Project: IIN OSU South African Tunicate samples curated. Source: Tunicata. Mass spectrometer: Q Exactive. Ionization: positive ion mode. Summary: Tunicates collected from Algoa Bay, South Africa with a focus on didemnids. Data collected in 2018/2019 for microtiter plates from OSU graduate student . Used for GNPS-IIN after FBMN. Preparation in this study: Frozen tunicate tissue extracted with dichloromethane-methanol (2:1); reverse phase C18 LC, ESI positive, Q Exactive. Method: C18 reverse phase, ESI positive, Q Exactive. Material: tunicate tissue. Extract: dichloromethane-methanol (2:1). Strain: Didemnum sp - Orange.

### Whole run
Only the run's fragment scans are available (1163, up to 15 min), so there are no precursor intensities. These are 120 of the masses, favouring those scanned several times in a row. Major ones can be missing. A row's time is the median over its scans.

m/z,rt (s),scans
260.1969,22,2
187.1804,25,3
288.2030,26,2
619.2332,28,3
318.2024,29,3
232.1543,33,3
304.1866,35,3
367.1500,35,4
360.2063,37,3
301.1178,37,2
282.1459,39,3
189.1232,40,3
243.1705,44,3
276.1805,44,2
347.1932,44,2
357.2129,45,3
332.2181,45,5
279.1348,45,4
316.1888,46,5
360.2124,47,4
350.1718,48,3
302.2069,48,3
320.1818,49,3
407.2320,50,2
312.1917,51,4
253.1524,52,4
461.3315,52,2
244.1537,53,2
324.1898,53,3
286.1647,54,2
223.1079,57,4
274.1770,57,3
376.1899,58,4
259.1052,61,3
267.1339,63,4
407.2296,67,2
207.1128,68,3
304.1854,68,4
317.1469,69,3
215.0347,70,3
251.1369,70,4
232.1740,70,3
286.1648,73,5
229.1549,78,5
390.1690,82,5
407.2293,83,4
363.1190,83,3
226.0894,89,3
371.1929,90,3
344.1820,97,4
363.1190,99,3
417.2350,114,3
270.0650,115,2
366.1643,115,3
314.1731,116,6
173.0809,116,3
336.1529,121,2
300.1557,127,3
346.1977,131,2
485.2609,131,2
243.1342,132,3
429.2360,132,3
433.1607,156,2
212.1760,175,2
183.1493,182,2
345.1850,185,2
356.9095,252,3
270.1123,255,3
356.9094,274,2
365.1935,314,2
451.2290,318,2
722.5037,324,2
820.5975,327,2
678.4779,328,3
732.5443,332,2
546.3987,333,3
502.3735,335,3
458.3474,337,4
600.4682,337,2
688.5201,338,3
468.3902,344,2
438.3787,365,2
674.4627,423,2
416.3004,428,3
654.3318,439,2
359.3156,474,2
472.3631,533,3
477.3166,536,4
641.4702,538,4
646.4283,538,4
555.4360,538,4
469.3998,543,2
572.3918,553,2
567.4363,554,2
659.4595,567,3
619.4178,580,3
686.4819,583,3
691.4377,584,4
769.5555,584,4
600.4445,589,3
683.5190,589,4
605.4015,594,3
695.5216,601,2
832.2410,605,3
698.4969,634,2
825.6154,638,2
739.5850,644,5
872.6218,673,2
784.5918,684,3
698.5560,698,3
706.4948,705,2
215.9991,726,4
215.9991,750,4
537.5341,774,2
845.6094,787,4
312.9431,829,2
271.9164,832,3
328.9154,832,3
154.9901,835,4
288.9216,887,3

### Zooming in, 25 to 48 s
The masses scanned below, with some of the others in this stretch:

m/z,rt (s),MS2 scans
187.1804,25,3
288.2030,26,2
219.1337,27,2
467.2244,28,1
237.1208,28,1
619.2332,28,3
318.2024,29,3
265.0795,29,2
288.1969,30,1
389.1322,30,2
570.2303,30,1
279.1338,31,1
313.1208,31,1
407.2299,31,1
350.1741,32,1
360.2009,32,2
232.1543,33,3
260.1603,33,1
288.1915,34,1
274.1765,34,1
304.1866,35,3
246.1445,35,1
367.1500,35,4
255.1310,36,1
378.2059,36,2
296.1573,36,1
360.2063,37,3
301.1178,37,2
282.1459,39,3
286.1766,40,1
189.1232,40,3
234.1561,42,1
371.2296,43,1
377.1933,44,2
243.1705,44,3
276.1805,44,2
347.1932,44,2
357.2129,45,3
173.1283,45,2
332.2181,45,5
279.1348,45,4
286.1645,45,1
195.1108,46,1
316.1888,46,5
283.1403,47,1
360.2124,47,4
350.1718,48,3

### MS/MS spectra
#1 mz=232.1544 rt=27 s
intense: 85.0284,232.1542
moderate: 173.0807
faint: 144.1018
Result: Composition C11H22NO4+; not identified further. Confidence 1.00.
Peaks:
  232.1542 = C11H22NO4+ precursor
  173.0807 = C8H13O4+ loss of C3H9N
  85.0284 = C4H5O2+

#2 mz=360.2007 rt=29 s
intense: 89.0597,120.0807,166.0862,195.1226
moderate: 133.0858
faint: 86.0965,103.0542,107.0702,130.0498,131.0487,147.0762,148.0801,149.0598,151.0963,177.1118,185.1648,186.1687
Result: Candidate ion formulas, none certain: C17H30NO7+ 0.69. Under C17H30NO7+: assigned ions: 195.1226 C8H19O5+, 166.0862 C9H12NO2+, 133.0858 C6H13O3+, 89.0597 C4H9O2+.

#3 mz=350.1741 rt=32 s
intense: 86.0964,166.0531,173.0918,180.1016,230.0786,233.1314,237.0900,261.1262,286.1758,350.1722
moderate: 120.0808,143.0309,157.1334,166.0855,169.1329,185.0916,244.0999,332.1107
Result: C14H28N3O5S+; most likely C14H27N3O5S as [M+H]+. No structure assigned. Confidence 0.82.
Structure candidates for C14H27N3O5S [M+H]+, most likely first:
  CCC(C)C(N)C(=O)NC(CCS(C)=O)C(=O)NC(C)C(=O)O (in silico), p=0.04
  CC(C)CC(N)C(=O)NC(CCS(C)=O)C(=O)NC(C)C(=O)O (in silico), p=0.03
  CCC(C)C(N)C(=O)NC(C)C(=O)NC(CCS(C)=O)C(=O)O (in silico), p=0.03
  not listed, p=0.90
Peaks:
  350.1722 = C14H28N3O5S+ precursor
  286.1758 = C13H24N3O4+ loss of CH4OS
  261.1262 = C11H21N2O3S+ loss of C3H7NO2
  244.0999 = C11H18NO3S+
  237.0900 = C8H17N2O4S+
  233.1314 = C10H21N2O2S+
  185.0916 = C8H13N2O3+
  180.1016 = C10H14NO2+
  173.0918 = C7H13N2O3+
  169.1329 = C9H17N2O+
  166.0855 = C9H12NO2+
  166.0531 = C5H12NO3S+
  157.1334 = C8H17N2O+
  120.0808 = C8H10N+
  86.0964 = C5H12N+

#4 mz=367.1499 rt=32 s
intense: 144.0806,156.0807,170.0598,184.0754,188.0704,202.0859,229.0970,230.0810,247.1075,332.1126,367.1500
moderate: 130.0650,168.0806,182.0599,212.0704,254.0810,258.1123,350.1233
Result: Precursor ion composition C17H23N2O7+; no structure assigned.
Peaks:
  367.1500 = C17H23N2O7+ precursor
  350.1233 = C17H20NO7+ loss of NH3
  332.1126 = C17H18NO6+ loss of H2O + NH3
  258.1123 = C15H16NO3+
  254.0810 = C15H12NO3+
  247.1075 = C13H15N2O3+
  230.0810 = C13H12NO3+
  229.0970 = C13H13N2O2+
  202.0859 = C12H12NO2+
  188.0704 = C11H10NO2+
  184.0754 = C12H10NO+
  182.0599 = C12H8NO+
  170.0598 = C11H8NO+
  168.0806 = C12H10N+
  156.0807 = C11H10N+
  144.0806 = C10H10N+
  130.0650 = C9H8N+

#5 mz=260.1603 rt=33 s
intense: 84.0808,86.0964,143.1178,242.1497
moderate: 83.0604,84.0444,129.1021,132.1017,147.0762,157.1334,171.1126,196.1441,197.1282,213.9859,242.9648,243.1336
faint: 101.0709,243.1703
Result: C11H22N3O4+; most likely C11H21N3O4 as [M+H]+. No structure assigned. Confidence 0.99.
Peaks:
  243.1336 = C11H19N2O4+ loss of NH3
  242.1497 = C11H20N3O3+ loss of H2O
  197.1282 = C10H17N2O2+ loss of CH5NO2
  196.1441 = C10H18N3O+ loss of CH2O2 + H2O
  171.1126 = C8H15N2O2+ loss of C3H7NO2
  157.1334 = C8H17N2O+
  147.0762 = C5H11N2O3+
  143.1178 = C7H15N2O+
  132.1017 = C6H14NO2+
  129.1021 = C6H13N2O+
  101.0709 = C4H9N2O+
  86.0964 = C5H12N+
  84.0808 = C5H10N+
  84.0444 = C4H6NO+
  83.0604 = C4H7N2+

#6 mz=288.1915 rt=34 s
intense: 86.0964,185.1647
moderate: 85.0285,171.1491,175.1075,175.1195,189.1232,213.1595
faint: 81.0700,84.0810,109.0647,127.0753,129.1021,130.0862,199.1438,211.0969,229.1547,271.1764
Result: C13H26N3O4+; most likely C13H25N3O4 as [M+H]+. No structure assigned. Confidence 0.96. Class: Polypeptides.
Peaks:
  213.1595 = C11H21N2O2+ loss of C2H5NO2
  199.1438 = C10H19N2O2+ loss of C3H7NO2
  189.1232 = C8H17N2O3+ loss of C5H9NO
  185.1647 = C10H21N2O+
  175.1075 = C7H15N2O3+
  171.1491 = C9H19N2O+
  86.0964 = C5H12N+
  85.0285 = C4H5O2+

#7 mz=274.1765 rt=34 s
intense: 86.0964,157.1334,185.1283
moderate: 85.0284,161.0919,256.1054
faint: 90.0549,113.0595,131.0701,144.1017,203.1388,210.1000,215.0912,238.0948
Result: C12H24N3O4+; most likely C12H23N3O4 as [M+H]+. No structure assigned. Confidence 0.98. Class: Polypeptides.
Structure candidates for C12H23N3O4 [M+H]+, most likely first:
  Ile-Ala-Ala, CCC(C)C(N)C(=O)NC(C)C(=O)NC(C)C(=O)O, p=0.13
  Leu-Ala-Ala, CC(C)CC(N)C(=O)NC(C)C(=O)NC(C)C(=O)O, p=0.07
  Ala-Ile-Ala, CCC(C)C(NC(=O)C(C)N)C(=O)NC(C)C(=O)O, p=0.05
  Ala-Leu-Ala, CC(C)CC(NC(=O)C(C)N)C(=O)NC(C)C(=O)O, p=0.03
  not listed, p=0.72
Peaks:
  185.1283 = C9H17N2O2+ loss of C3H7NO2
  161.0919 = C6H13N2O3+
  157.1334 = C8H17N2O+
  86.0964 = C5H12N+
  85.0284 = C4H5O2+

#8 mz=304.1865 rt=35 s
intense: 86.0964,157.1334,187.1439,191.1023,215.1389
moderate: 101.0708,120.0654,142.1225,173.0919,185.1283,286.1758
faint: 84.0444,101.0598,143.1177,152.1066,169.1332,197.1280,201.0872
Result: C13H26N3O5+; most likely C13H25N3O5 as [M+H]+. No structure assigned. Confidence 0.99. Class: Polypeptides.
Structure candidates for C13H25N3O5 [M+H]+, most likely first:
  Leu-Ala-Thr, CC(C)CC(N)C(=O)NC(C)C(=O)NC(C(=O)O)C(C)O, p=0.11
  not listed, p=0.89
Peaks:
  286.1758 = C13H24N3O4+ loss of H2O
  215.1389 = C10H19N2O3+ loss of C3H7NO2
  191.1023 = C7H15N2O4+
  187.1439 = C9H19N2O2+
  185.1283 = C9H17N2O2+
  173.0919 = C7H13N2O3+
  157.1334 = C8H17N2O+
  142.1225 = C8H16NO+
  120.0654 = C4H10NO3+
  101.0708 = C4H9N2O+
  101.0598 = C5H9O2+
  86.0964 = C5H12N+

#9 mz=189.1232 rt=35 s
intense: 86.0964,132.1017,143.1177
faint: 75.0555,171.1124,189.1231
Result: C8H17N2O3+; most likely C8H16N2O3 as [M+H]+. No structure assigned. Confidence 0.98. Class: Carboxylic acids and derivatives.
Structure candidates for C8H16N2O3 [M+H]+, most likely first:
  Gly-Ile, CCC(C)C(NC(=O)CN)C(=O)O, p=0.08
  Gly-Leu, CC(C)CC(NC(=O)CN)C(=O)O, p=0.08
  not listed, p=0.84
Peaks:
  189.1231 = C8H17N2O3+ precursor
  143.1177 = C7H15N2O+ loss of CH2O2
  132.1017 = C6H14NO2+ loss of C2H3NO
  86.0964 = C5H12N+

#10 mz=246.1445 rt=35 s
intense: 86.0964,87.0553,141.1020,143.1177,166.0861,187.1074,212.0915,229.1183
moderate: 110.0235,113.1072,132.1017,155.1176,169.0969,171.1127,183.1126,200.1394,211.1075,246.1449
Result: C10H20N3O4+; most likely C10H19N3O4 as [M+H]+. No structure assigned. Confidence 0.98. Class: Carboxylic acids and derivatives.
Peaks:
  246.1449 = C10H20N3O4+ precursor
  229.1183 = C10H17N2O4+ loss of NH3
  211.1075 = C10H15N2O3+ loss of H2O + NH3
  200.1394 = C9H18N3O2+ loss of CH2O2
  187.1074 = C8H15N2O3+ loss of C2H5NO
  183.1126 = C9H15N2O2+ loss of CH5NO2
  171.1127 = C8H15N2O2+ loss of C2H5NO2
  169.0969 = C8H13N2O2+ loss of C2H7NO2
  166.0861 = C9H12NO2+
  155.1176 = C8H15N2O+ loss of C2H5NO3
  143.1177 = C7H15N2O+
  141.1020 = C7H13N2O+
  132.1017 = C6H14NO2+
  113.1072 = C6H13N2+
  110.0235 = C5H4NO2+
  87.0553 = C3H7N2O+
  86.0964 = C5H12N+

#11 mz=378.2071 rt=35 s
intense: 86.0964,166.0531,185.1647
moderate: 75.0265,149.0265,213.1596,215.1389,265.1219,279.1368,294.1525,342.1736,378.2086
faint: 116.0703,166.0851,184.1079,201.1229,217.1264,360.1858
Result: C16H32N3O5S+; most likely C16H31N3O5S as [M+H]+. No structure assigned. Confidence 0.85. Class: Polypeptides.
Structure candidates for C16H31N3O5S [M+H]+, most likely first:
  CC(C)CC(N)C(=O)NC(C(=O)NC(CCS(C)=O)C(=O)O)C(C)C (in silico), p=0.12
  CCC(C)C(N)C(=O)NC(C(=O)NC(CCS(C)=O)C(=O)O)C(C)C (in silico), p=0.07
  not listed, p=0.81
Peaks:
  378.2086 = C16H32N3O5S+ precursor
  279.1368 = C11H23N2O4S+ loss of C5H9NO
  265.1219 = C10H21N2O4S+
  217.1264 = C11H21O2S+
  215.1389 = C10H19N2O3+
  213.1596 = C11H21N2O2+
  201.1229 = C9H17N2O3+
  185.1647 = C10H21N2O+
  166.0531 = C5H12NO3S+
  149.0265 = C5H9O3S+
  86.0964 = C5H12N+
  75.0265 = C3H7S+

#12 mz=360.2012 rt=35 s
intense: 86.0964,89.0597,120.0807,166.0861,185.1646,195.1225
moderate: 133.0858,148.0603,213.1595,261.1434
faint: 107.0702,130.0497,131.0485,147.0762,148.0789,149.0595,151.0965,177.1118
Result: Low-mass fragments fit 120.0807 C8H10N+, 89.0597 C4H9O2+, 86.0964 C5H12N+. Commonly read as 120.0807 (phenylalanine immonium), 89.0597 (polyethylene glycol unit), 86.0964 (leucine or isoleucine immonium), though other structures fit.

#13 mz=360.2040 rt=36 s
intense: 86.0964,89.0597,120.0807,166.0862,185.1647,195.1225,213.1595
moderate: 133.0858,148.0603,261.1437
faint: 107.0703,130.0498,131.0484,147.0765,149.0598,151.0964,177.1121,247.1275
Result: Low-mass fragments fit 120.0807 C8H10N+, 89.0597 C4H9O2+, 86.0964 C5H12N+. Commonly read as 120.0807 (phenylalanine immonium), 89.0597 (polyethylene glycol unit), 86.0964 (leucine or isoleucine immonium), though other structures fit.

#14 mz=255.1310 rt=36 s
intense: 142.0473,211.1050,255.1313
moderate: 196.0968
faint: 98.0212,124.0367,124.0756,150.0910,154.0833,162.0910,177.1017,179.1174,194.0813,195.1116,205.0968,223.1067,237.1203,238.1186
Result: [M+Na]+ of C10H20N2O4; a weak lead is Thr-Ile, CCC(C)C(NC(=O)C(N)C(C)O)C(=O)O or something close to it. Confidence 0.55. Class: Carboxylic acids and derivatives.
Peaks:
  255.1313 = C10H20N2NaO4+ precursor
  237.1203 = C10H18N2NaO3+ loss of H2O
  211.1050 = C8H16N2NaO3+ loss of C2H4O
  196.0968 = C10H14NO3+
  195.1116 = C10H15N2O2+
  177.1017 = C10H13N2O+
  142.0473 = C4H9NNaO3+
  98.0212 = C2H5NNaO2+

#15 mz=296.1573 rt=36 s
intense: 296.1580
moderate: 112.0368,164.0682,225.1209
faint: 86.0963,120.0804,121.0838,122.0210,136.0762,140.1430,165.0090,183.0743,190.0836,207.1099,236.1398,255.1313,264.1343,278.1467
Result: Elutes with scan 7, and together they fit one molecule, C12H23N3O4, as [M+H]+ there and [M+Na]+ here. So this ion is probably C12H23N3NaO4+.
Structure candidates for C12H23N3O4 [M+Na]+, most likely first:
  Ala-Leu-Ala, CC(C)CC(NC(=O)C(C)N)C(=O)NC(C)C(=O)O, p=0.24
  Ala-Ile-Ala, CCC(C)C(NC(=O)C(C)N)C(=O)NC(C)C(=O)O, p=0.04
  not listed, p=0.72
Peaks:
  296.1580 = C12H23N3NaO4+ precursor
  278.1467 = C12H21N3NaO3+ loss of H2O
  255.1313 = C10H20N2NaO4+ loss of C2H3N
  225.1209 = C9H18N2NaO3+ loss of C3H5NO
  207.1099 = C9H16N2NaO2+ loss of C3H7NO2
  183.0743 = C6H12N2NaO3+
  164.0682 = C7H11NNaO2+
  140.1430 = C9H18N+
  120.0804 = C8H10N+
  112.0368 = C3H7NNaO2+

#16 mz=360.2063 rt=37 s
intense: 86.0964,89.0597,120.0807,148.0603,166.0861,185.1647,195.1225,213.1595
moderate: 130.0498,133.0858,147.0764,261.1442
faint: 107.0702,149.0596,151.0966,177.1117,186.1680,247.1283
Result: Low-mass fragments fit 147.0764 C5H11N2O3+, 130.0498 C5H8NO3+, 120.0807 C8H10N+, 89.0597 C4H9O2+, 86.0964 C5H12N+. Commonly read as 120.0807 (phenylalanine immonium), 89.0597 (polyethylene glycol unit), 86.0964 (leucine or isoleucine immonium), though other structures fit.

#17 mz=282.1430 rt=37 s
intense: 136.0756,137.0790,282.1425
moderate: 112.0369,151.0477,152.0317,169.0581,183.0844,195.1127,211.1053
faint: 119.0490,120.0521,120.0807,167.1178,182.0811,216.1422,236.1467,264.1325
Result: C11H21N3NaO4+; most likely C11H21N3O4 as [M+Na]+. No structure assigned. This ion alone may not settle the call. Confidence 0.90.
Peaks:
  282.1425 = C11H21N3NaO4+ precursor
  264.1325 = C11H19N3NaO3+ loss of H2O
  211.1053 = C8H16N2NaO3+ loss of C3H5NO
  195.1127 = C10H15N2O2+
  182.0811 = C9H12NO3+
  169.0581 = C5H10N2NaO3+
  167.1178 = C9H15N2O+
  152.0317 = C5H7NNaO3+
  151.0477 = C5H8N2NaO2+
  136.0756 = C8H10NO+
  120.0807 = C8H10N+
  119.0490 = C8H7O+
  112.0369 = C3H7NNaO2+

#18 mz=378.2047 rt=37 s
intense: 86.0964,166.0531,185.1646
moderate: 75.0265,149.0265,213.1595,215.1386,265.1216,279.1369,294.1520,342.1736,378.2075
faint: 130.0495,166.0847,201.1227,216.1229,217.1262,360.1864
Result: C16H32N3O5S+; most likely C16H31N3O5S as [M+H]+. No structure assigned. Confidence 0.85. Class: Polypeptides.
Structure candidates for C16H31N3O5S [M+H]+, most likely first:
  CC(C)CC(N)C(=O)NC(C(=O)NC(CCS(C)=O)C(=O)O)C(C)C (in silico), p=0.12
  CCC(C)C(N)C(=O)NC(C(=O)NC(CCS(C)=O)C(=O)O)C(C)C (in silico), p=0.07
  not listed, p=0.81
Peaks:
  378.2075 = C16H32N3O5S+ precursor
  279.1369 = C11H23N2O4S+ loss of C5H9NO
  265.1216 = C10H21N2O4S+
  215.1386 = C10H19N2O3+
  213.1595 = C11H21N2O2+
  185.1646 = C10H21N2O+
  166.0531 = C5H12NO3S+
  149.0265 = C5H9O3S+
  86.0964 = C5H12N+
  75.0265 = C3H7S+

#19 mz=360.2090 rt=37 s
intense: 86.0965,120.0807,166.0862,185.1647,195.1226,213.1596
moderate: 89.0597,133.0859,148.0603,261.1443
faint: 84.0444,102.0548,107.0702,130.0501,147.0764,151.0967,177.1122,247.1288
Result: Low-mass fragments fit 120.0807 C8H10N+, 89.0597 C4H9O2+, 86.0965 C5H12N+. Commonly read as 120.0807 (phenylalanine immonium), 89.0597 (polyethylene glycol unit), 86.0965 (leucine or isoleucine immonium), though other structures fit.

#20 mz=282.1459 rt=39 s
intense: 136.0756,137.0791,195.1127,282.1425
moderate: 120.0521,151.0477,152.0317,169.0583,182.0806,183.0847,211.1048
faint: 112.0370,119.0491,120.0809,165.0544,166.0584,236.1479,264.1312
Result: Low-mass fragments fit 120.0809 C8H10N+. Candidate ion formulas, none certain: C13H20N3O4+ 0.19.

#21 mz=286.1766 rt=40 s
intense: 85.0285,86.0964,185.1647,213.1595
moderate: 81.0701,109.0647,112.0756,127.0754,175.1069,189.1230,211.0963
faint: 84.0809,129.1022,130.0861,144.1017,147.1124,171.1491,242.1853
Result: Best ion formula, uncertain: C13H24N3O4+. A better scan would help confirm this. Confidence 0.73.
Structure candidates for C13H23N3O4 [M+H]+, most likely first:
  Gly-Leu-Pro, CC(C)CC(NC(=O)CN)C(=O)N1CCCC1C(=O)O, p=0.09
  Ala-Val-Pro, CC(N)C(=O)NC(C(=O)N1CCCC1C(=O)O)C(C)C, p=0.06
  Gly-Ile-Pro, CCC(C)C(NC(=O)CN)C(=O)N1CCCC1C(=O)O, p=0.04
  CC(C)CC(N)C(=O)NCC(=O)N1CCCC1C(=O)O, p=0.04
  not listed, p=0.77
Peaks:
  213.1595 = C11H21N2O2+ loss of C2H3NO2
  211.0963 = C11H15O4+ loss of C2H9N3
  189.1230 = C8H17N2O3+ loss of C5H7NO
  185.1647 = C10H21N2O+
  175.1069 = C7H15N2O3+
  127.0754 = C7H11O2+
  112.0756 = C6H10NO+
  109.0647 = C7H9O+
  86.0964 = C5H12N+
  85.0285 = C4H5O2+
  84.0809 = C5H10N+
  81.0701 = C6H9+

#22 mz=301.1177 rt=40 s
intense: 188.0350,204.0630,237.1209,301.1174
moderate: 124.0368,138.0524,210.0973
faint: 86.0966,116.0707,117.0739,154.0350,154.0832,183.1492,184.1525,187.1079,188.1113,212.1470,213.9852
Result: Best ion formula, uncertain: C14H18N2NaO4+. This ion alone may not settle the call. Confidence 0.76.
Peaks:
  301.1174 = C14H18N2NaO4+ precursor
  204.0630 = C9H11NNaO3+ loss of C5H7NO
  188.0350 = C10H6NO3+
  138.0524 = C5H9NNaO2+
  124.0368 = C4H7NNaO2+
  116.0707 = C5H10NO2+
  86.0966 = C5H12N+

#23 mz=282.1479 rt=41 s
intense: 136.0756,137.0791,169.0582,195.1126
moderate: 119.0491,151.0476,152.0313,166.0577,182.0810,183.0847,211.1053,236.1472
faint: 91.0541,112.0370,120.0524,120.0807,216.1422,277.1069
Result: Candidate ion formulas, none certain: C10H24N3O4S+ 0.11.

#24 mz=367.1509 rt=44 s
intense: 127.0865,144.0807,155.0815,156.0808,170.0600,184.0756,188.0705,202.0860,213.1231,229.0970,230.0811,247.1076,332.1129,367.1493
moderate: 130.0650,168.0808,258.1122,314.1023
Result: Mass differences fit H2O + NH3 to 332.1129. Candidate ion formulas, none certain: C17H23N2O7+ 0.68. If right, neutral C17H22N2O7, [M+H]+. Under C17H23N2O7+: fragments: 332.1129 C17H18NO6+, 314.1023 C17H16NO5+, 258.1122 C15H16NO3+, 247.1076 C13H15N2O3+, 230.0811 C13H12NO3+, 229.0970 C13H13N2O2+, 213.1231 C10H17N2O3+, 202.0860 C12H12NO2+, 188.0705 C11H10NO2+, 184.0756 C12H10NO+, 170.0600 C11H8NO+, 168.0808 C12H10N+, 156.0808 C11H10N+, 155.0815 C7H11N2O2+, 144.0807 C10H10N+, 130.0650 C9H8N+, 127.0865 C6H11N2O+.

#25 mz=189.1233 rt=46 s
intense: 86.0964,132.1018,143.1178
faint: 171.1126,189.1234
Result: C8H17N2O3+; most likely C8H16N2O3 as [M+H]+. No structure assigned. Confidence 0.98. Class: Carboxylic acids and derivatives.
Structure candidates for C8H16N2O3 [M+H]+, most likely first:
  Gly-Ile, CCC(C)C(NC(=O)CN)C(=O)O, p=0.16
  Gly-Leu, CC(C)CC(NC(=O)CN)C(=O)O, p=0.12
  not listed, p=0.72
Peaks:
  189.1234 = C8H17N2O3+ precursor
  143.1178 = C7H15N2O+ loss of CH2O2
  132.1018 = C6H14NO2+ loss of C2H3NO
  86.0964 = C5H12N+

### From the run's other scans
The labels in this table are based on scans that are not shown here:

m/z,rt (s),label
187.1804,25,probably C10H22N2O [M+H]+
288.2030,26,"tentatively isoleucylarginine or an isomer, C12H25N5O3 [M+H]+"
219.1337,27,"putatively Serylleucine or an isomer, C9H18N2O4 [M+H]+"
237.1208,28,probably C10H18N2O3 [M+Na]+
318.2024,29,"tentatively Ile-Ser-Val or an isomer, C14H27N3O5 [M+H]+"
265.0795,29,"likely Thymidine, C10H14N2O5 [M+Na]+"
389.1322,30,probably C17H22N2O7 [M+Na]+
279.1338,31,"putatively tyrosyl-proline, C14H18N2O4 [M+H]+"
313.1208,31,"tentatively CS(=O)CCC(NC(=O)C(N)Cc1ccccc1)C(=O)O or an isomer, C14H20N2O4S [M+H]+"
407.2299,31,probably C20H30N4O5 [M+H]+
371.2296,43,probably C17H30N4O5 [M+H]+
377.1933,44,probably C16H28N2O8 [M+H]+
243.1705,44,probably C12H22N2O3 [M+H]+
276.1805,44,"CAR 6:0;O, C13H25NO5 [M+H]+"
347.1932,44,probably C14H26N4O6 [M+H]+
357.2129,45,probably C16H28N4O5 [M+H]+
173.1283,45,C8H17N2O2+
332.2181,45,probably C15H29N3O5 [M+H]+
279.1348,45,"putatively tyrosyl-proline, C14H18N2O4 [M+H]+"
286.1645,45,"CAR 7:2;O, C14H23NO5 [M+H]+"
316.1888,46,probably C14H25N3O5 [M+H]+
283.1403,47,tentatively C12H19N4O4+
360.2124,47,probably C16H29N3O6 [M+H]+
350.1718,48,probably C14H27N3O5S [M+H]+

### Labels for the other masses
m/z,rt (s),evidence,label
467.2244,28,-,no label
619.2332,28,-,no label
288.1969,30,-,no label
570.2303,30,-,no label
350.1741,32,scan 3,probably C14H27N3O5S [M+H]+
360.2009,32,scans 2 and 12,no label
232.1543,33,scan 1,C11H22NO4+
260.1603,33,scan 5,probably C11H21N3O4 [M+H]+
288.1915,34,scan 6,probably C13H25N3O4 [M+H]+
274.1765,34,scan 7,probably C12H23N3O4 [M+H]+
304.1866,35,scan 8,probably C13H25N3O5 [M+H]+
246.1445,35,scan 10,probably C10H19N3O4 [M+H]+
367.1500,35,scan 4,C17H23N2O7+
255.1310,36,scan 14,"tentatively Thr-Ile or an isomer, C10H20N2O4 [M+Na]+"
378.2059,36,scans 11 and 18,probably C16H31N3O5S [M+H]+
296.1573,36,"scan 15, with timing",probably [M+Na]+ of the molecule that gives 274.1765 (C12H23N3O4)
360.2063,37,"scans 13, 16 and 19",no label
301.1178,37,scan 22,tentatively C14H18N2NaO4+
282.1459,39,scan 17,probably C11H21N3O4 [M+Na]+
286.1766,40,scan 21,tentatively C13H24N3O4+
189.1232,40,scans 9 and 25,probably C8H16N2O3 [M+H]+
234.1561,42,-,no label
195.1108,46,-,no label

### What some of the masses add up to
- At 34 s, 2 masses probably come from one molecule, C12H23N3O4: 274.1765 [M+H]+ and 296.1573 [M+Na]+.